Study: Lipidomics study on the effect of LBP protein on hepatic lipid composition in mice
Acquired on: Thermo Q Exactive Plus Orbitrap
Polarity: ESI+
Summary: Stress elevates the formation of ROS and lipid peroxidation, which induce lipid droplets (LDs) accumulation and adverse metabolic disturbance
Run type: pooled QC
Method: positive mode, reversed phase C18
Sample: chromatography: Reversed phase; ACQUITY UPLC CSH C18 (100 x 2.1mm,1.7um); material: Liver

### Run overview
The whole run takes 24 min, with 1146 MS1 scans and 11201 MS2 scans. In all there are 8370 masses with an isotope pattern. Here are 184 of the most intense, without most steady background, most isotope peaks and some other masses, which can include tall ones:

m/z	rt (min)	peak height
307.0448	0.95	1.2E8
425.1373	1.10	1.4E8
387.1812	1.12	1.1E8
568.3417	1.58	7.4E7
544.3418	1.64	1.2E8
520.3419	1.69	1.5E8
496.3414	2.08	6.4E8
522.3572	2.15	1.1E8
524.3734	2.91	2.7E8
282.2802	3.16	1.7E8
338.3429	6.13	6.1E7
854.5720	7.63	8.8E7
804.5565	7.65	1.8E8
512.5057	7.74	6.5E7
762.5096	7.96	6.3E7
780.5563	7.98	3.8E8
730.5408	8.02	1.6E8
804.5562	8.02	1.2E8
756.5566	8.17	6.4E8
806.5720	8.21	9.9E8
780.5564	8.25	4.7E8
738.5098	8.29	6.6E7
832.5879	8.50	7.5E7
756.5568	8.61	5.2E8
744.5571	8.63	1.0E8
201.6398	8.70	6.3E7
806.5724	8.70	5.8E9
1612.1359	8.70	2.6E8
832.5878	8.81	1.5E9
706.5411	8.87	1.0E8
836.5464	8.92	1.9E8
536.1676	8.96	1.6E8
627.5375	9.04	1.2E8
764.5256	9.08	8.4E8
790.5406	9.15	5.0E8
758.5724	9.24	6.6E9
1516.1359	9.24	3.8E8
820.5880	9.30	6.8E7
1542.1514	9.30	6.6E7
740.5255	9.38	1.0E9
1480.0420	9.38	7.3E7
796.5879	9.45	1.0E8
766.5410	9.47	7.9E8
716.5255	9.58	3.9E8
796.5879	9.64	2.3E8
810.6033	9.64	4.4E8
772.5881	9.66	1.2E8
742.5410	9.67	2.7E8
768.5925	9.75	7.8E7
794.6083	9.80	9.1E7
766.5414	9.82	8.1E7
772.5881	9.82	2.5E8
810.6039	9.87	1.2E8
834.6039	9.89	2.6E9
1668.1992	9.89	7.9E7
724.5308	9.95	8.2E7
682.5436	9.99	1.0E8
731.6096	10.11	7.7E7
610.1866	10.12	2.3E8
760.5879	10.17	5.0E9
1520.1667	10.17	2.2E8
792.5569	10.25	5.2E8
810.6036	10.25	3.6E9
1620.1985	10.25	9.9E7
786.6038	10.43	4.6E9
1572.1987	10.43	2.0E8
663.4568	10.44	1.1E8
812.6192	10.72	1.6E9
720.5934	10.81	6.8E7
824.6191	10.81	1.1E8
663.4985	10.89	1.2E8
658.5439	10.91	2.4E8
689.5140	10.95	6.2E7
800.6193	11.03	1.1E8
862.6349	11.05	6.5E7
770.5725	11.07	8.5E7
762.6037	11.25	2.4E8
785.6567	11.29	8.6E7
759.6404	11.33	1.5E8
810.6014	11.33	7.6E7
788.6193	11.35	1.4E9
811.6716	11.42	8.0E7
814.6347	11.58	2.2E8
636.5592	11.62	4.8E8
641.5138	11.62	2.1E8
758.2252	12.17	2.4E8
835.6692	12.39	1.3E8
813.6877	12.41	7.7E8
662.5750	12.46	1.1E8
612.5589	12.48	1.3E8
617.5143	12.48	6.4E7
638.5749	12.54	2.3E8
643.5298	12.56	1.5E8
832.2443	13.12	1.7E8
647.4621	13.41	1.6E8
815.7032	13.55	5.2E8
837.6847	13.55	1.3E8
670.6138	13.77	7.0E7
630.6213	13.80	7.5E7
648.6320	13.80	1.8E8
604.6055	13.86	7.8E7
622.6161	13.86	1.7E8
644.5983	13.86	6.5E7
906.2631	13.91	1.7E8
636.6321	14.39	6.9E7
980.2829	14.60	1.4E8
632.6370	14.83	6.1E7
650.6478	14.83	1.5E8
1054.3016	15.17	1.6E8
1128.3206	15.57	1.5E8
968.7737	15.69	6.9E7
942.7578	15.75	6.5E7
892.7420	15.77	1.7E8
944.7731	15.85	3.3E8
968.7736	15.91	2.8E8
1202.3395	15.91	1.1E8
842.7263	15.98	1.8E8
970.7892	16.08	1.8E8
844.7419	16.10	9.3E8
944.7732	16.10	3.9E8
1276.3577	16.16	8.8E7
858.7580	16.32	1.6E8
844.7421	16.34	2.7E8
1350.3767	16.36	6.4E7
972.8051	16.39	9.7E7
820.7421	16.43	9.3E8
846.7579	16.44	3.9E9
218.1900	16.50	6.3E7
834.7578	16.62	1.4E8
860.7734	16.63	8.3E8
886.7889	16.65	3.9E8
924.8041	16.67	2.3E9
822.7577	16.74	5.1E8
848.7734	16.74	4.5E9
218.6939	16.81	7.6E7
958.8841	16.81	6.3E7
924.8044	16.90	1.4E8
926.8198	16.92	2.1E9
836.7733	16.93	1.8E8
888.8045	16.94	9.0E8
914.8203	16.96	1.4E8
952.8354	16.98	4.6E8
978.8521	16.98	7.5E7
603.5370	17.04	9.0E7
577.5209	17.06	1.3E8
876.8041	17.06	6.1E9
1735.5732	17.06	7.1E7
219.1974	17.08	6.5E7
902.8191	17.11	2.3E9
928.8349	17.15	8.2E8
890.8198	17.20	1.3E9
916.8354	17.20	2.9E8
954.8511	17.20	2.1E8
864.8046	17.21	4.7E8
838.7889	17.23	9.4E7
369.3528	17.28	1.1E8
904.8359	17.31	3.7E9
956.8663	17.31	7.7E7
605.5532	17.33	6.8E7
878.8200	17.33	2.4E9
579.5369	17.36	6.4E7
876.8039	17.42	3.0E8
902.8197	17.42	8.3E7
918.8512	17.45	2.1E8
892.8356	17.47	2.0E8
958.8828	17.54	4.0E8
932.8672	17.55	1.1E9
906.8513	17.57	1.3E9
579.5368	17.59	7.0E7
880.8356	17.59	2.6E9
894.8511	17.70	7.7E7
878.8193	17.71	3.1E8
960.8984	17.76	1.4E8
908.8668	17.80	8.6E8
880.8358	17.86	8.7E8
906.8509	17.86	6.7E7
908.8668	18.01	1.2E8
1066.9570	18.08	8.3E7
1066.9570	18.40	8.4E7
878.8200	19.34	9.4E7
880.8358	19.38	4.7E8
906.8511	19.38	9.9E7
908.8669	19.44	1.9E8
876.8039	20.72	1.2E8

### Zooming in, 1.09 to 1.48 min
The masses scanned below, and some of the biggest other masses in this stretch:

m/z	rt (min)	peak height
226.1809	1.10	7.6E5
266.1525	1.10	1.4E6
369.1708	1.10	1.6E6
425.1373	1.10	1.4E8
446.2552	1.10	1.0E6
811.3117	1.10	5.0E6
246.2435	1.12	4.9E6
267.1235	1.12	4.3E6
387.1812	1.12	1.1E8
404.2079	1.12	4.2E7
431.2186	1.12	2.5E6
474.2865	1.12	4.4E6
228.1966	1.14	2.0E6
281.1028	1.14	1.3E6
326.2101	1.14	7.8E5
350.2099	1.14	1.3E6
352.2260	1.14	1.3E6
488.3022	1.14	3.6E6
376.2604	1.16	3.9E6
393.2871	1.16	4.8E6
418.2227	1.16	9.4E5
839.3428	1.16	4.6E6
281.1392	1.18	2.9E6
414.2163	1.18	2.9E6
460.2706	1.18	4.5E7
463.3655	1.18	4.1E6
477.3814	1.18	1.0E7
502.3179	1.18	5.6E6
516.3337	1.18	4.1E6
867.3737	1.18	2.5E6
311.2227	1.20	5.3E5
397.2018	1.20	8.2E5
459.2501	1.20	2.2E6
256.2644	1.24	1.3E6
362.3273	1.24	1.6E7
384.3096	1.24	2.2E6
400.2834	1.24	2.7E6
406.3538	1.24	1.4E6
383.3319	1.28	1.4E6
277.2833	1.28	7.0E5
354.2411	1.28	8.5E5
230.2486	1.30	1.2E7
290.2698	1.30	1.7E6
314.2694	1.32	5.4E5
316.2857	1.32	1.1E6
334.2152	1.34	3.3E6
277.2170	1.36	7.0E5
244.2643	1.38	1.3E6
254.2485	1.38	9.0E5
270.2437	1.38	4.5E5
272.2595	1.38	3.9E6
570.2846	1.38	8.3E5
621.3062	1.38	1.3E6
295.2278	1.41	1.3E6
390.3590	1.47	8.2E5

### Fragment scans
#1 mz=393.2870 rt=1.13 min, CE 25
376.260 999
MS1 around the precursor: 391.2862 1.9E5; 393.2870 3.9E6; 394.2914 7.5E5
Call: Tentative composition C21H37N4O3+. A better scan would help confirm this.

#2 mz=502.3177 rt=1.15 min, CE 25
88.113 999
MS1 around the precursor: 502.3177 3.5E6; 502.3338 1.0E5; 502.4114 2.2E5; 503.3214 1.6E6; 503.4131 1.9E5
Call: Fragments with one fitting formula: 88.113 C5H14N+. Ranked ion formulas (unconfirmed): C29H44NO6+ 0.81.

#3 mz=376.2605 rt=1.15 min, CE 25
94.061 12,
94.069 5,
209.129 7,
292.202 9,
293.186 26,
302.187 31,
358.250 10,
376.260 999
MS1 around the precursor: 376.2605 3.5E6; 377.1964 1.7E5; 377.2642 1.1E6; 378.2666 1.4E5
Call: Comes out with scan 1, and the two masses fit one molecule, C21H33N3O3, as [M+NH4]+ there and [M+H]+ here. The ion is then C21H34N3O3+.

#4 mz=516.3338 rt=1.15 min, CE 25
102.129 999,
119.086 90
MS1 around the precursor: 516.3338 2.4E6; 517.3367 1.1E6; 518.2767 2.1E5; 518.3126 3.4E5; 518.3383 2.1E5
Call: Fragments with one fitting formula: 119.086 C9H11+, 102.129 C6H16N+. Ranked ion formulas (unconfirmed): C30H46NO6+ 0.88.

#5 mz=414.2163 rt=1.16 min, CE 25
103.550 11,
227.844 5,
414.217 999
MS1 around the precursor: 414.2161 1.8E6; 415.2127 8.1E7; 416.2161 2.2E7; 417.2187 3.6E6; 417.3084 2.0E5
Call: Appears at about the same time as scan 1, and together they fit one molecule, C21H33N3O3, as [M+NH4]+ there and [M+K]+ here. The ion is then C21H33KN3O3+.

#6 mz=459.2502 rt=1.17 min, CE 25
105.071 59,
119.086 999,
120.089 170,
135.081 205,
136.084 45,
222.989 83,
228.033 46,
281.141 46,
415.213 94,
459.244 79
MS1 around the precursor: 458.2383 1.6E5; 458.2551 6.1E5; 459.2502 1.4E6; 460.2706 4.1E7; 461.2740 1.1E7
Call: Fragments with one fitting formula: 119.086 C9H11+, 105.071 C8H9+.

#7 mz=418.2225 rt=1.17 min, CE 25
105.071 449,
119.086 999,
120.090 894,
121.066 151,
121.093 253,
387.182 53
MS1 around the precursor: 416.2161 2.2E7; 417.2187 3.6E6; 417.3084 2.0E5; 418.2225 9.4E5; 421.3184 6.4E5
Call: Fragments with one fitting formula: 121.066 C8H9O+, 119.086 C9H11+, 105.071 C8H9+.

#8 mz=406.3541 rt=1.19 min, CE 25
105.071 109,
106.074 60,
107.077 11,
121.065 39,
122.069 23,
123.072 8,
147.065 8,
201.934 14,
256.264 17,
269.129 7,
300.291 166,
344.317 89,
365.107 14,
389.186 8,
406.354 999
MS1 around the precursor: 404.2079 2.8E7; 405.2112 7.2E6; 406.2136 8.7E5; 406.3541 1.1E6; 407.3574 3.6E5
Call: Tentative composition C22H48NO5+. A better scan would help confirm this.

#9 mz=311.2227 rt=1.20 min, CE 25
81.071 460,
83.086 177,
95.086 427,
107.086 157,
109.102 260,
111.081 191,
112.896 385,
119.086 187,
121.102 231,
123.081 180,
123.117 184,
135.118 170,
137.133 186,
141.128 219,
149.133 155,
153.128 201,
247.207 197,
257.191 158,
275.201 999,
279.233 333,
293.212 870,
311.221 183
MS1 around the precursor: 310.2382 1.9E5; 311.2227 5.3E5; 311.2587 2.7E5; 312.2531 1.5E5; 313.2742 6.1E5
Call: Precursor loses 3 H2O to 257.191, CH2O2 + H2O to 247.207. The ion is C18H31O4+. Estimated probability 1.00.

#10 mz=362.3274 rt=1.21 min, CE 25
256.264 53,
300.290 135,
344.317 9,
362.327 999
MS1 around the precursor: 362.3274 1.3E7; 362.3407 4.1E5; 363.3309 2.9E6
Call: Tentative composition C20H44NO4+. A better scan would help confirm this.

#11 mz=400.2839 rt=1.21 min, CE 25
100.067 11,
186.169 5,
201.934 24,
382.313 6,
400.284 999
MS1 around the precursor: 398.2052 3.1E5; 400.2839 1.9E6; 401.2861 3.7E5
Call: Comes out with scan 10, and together they fit one molecule, C20H43NO4, as [M+H]+ there and [M+K]+ here. The ion is then C20H43KNO4+.

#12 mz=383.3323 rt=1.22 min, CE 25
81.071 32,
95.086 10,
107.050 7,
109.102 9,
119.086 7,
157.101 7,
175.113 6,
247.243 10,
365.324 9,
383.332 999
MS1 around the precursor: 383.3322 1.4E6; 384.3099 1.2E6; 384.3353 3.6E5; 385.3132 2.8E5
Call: The ion is C27H43O+. Estimated probability 1.00. Class: Steroids and steroid derivatives.

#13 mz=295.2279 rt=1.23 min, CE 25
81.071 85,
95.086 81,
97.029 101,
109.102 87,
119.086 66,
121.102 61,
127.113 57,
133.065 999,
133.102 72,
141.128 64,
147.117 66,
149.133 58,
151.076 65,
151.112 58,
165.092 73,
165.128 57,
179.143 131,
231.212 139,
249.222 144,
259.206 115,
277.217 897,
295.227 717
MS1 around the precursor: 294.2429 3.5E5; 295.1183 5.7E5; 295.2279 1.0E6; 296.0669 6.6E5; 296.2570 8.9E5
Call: Precursor loses CH2O2 + H2O to 231.212. Fragments with one fitting formula: 133.102 C10H13+, 109.102 C8H13+, 97.029 C5H5O2+, 95.086 C7H11+, 81.071 C6H9+.

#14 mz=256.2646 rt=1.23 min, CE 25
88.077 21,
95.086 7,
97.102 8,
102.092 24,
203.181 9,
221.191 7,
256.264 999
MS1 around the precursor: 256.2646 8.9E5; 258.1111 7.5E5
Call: C16H34NO+; most likely C16H33NO as [M+H]+. No structure assigned. Estimated probability 0.89.
Structure candidates for C16H33NO [M+H]+, most likely first:
- 0.24 Palmitamide, CCCCCCCCCCCCCCCC(N)=O
- 0.76 not listed

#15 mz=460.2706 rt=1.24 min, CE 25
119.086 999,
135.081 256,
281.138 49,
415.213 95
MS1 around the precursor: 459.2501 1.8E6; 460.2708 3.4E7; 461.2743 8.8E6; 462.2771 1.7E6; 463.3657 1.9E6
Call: Fragments with one fitting formula: 119.086 C9H11+. Ranked ion formulas (unconfirmed): C26H38NO6+ 0.83.

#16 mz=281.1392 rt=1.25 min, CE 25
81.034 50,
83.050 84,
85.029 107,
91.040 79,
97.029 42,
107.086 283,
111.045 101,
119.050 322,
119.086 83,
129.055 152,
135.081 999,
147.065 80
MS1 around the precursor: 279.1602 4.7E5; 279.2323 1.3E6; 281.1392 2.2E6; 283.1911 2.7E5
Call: The ion is C15H21O5+. Estimated probability 0.96.

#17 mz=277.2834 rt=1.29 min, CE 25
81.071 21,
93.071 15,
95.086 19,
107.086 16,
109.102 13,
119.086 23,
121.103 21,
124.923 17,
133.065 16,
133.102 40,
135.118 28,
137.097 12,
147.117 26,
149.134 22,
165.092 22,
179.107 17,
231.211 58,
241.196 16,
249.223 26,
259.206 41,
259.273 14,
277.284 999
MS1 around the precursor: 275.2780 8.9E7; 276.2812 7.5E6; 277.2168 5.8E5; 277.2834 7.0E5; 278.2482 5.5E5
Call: Precursor loses H2O to 259.273.

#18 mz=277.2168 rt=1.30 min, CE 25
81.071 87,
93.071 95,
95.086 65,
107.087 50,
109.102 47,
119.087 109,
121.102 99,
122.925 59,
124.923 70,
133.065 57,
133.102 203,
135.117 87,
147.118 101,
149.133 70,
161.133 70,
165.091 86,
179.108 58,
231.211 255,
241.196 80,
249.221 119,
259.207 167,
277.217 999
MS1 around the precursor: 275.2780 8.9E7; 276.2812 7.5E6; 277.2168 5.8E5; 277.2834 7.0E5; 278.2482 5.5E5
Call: Precursor loses H2O to 259.207, 2 H2O to 241.196, CH2O2 to 231.211. The ion is C18H29O2+. Estimated probability 1.00. The spectrum may be mixed.

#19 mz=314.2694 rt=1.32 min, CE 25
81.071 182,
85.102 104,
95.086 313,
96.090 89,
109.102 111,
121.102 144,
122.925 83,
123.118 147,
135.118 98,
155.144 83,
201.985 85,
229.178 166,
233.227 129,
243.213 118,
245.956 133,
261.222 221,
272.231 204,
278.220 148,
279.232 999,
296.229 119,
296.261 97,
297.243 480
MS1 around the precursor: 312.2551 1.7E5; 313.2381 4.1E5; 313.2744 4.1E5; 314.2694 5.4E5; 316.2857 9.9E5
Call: Precursor loses NH3 to 297.243, H2O + NH3 to 279.232. Fragments with one fitting formula: 123.118 C9H15+, 109.102 C8H13+, 95.086 C7H11+, 85.102 C6H13+, 81.071 C6H9+.

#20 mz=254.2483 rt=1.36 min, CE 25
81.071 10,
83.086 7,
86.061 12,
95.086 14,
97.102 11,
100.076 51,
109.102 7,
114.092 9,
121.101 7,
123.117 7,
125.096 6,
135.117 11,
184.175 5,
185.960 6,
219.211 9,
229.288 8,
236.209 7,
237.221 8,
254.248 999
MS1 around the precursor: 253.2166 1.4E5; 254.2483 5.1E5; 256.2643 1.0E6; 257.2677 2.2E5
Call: Precursor loses H2O + NH3 to 219.211. Fragments with one fitting formula: 100.076 C5H10NO+, 97.102 C7H13+, 95.086 C7H11+, 86.061 C4H8NO+, 81.071 C6H9+. Ranked ion formulas (unconfirmed): C16H32NO+ 0.85.

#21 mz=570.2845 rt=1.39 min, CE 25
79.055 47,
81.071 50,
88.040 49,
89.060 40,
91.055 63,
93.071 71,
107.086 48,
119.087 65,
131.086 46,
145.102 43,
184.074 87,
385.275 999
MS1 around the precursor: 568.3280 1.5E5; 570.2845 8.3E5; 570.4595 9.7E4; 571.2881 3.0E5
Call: [M+H]+ of C28H44NO9P. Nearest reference: LPS 22:6; the fit is partial. Compound class: lysophosphatidylserine.

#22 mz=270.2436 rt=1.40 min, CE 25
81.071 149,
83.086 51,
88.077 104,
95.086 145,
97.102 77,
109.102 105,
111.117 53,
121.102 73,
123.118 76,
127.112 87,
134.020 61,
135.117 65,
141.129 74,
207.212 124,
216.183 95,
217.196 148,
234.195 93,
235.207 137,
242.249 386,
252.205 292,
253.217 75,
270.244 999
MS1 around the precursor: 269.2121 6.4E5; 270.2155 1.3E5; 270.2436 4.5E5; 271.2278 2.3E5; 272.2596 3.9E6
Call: Precursor loses NH3 to 253.217, CO to 242.249, H2O + NH3 to 235.207. The ion is C16H32NO2+. Estimated probability 0.97.

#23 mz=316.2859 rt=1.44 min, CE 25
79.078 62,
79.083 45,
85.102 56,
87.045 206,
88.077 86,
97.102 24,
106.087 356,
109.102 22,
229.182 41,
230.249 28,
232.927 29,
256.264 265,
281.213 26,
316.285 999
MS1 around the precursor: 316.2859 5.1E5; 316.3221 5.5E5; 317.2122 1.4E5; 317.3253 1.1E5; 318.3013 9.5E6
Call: The ion is C18H38NO3+. Estimated probability 0.98.

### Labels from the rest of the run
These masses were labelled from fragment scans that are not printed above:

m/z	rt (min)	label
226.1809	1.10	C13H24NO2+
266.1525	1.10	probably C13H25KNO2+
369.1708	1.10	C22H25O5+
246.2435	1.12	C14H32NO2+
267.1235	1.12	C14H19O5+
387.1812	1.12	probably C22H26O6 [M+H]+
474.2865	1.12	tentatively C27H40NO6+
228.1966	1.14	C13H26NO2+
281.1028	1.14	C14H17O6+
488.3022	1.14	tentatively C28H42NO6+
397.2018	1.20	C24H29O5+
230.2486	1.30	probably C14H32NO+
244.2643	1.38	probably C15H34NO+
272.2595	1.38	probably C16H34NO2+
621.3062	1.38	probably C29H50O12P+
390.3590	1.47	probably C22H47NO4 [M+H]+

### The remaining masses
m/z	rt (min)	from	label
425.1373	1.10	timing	probably [M+K]+ of the molecule that gives 387.1812 (C22H26O6)
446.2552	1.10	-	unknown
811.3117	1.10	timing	probably [2M+K]+ of the molecule that gives 387.1812 (C22H26O6)
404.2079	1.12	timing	probably [M+NH4]+ of the molecule that gives 387.1812 (C22H26O6)
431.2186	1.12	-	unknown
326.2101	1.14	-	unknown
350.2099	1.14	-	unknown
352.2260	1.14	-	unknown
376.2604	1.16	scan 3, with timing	probably [M+H]+ of the molecule that gives 393.2871 (tentatively C21H33N3O3)
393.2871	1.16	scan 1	tentatively C21H37N4O3+, which with 376.2604 and 414.2163 fits [M+NH4]+ of C21H33N3O3
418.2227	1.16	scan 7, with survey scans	probably an isotope peak of 415.2127
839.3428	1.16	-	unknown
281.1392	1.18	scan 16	C15H21O5+
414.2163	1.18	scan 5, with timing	probably [M+K]+ of the molecule that gives 393.2871 (tentatively C21H33N3O3)
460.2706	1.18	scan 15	unknown
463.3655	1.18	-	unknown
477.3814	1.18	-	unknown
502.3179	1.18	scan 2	unknown
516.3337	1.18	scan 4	unknown
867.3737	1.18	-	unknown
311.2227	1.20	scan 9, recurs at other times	C18H31O4+ (perhaps background, or a peak's tail)
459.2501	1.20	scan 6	unknown
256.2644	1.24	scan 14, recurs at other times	probably C16H33NO [M+H]+ (perhaps background, or a peak's tail)
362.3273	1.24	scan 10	tentatively C20H44NO4+, which with 384.3096 and 400.2834 fits [M+H]+ of C20H43NO4
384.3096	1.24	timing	probably [M+Na]+ of the molecule that gives 362.3273 (tentatively C20H43NO4)
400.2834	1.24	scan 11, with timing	probably [M+K]+ of the molecule that gives 362.3273 (tentatively C20H43NO4)
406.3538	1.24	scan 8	tentatively C22H48NO5+
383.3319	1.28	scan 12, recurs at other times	C27H43O+ (perhaps background, or a peak's tail)
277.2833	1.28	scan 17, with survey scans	probably an isotope peak of 274.2747
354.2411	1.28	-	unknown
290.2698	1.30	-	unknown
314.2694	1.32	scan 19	unknown
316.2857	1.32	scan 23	C18H38NO3+
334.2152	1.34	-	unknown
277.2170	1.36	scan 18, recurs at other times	C18H29O2+ (the spectrum may be mixed) (perhaps background, or a peak's tail)
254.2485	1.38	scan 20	unknown
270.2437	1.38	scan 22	C16H32NO2+
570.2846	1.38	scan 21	tentatively LPS 22:6 or an isomer, C28H44NO9P [M+H]+
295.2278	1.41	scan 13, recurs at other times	unknown (perhaps background, or a peak's tail)

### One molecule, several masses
- At 1.12 min, 4 masses probably come from one molecule, C22H26O6: 387.1812 [M+H]+, 404.2079 [M+NH4]+, 425.1373 [M+K]+ and 811.3117 [2M+K]+.
- At 1.16 min, 3 masses probably come from one molecule, C21H33N3O3: 393.2871 [M+NH4]+, 376.2604 [M+H]+ and 414.2163 [M+K]+.
- At 1.24 min, 3 masses probably come from one molecule, C20H43NO4: 362.3273 [M+H]+, 384.3096 [M+Na]+ and 400.2834 [M+K]+.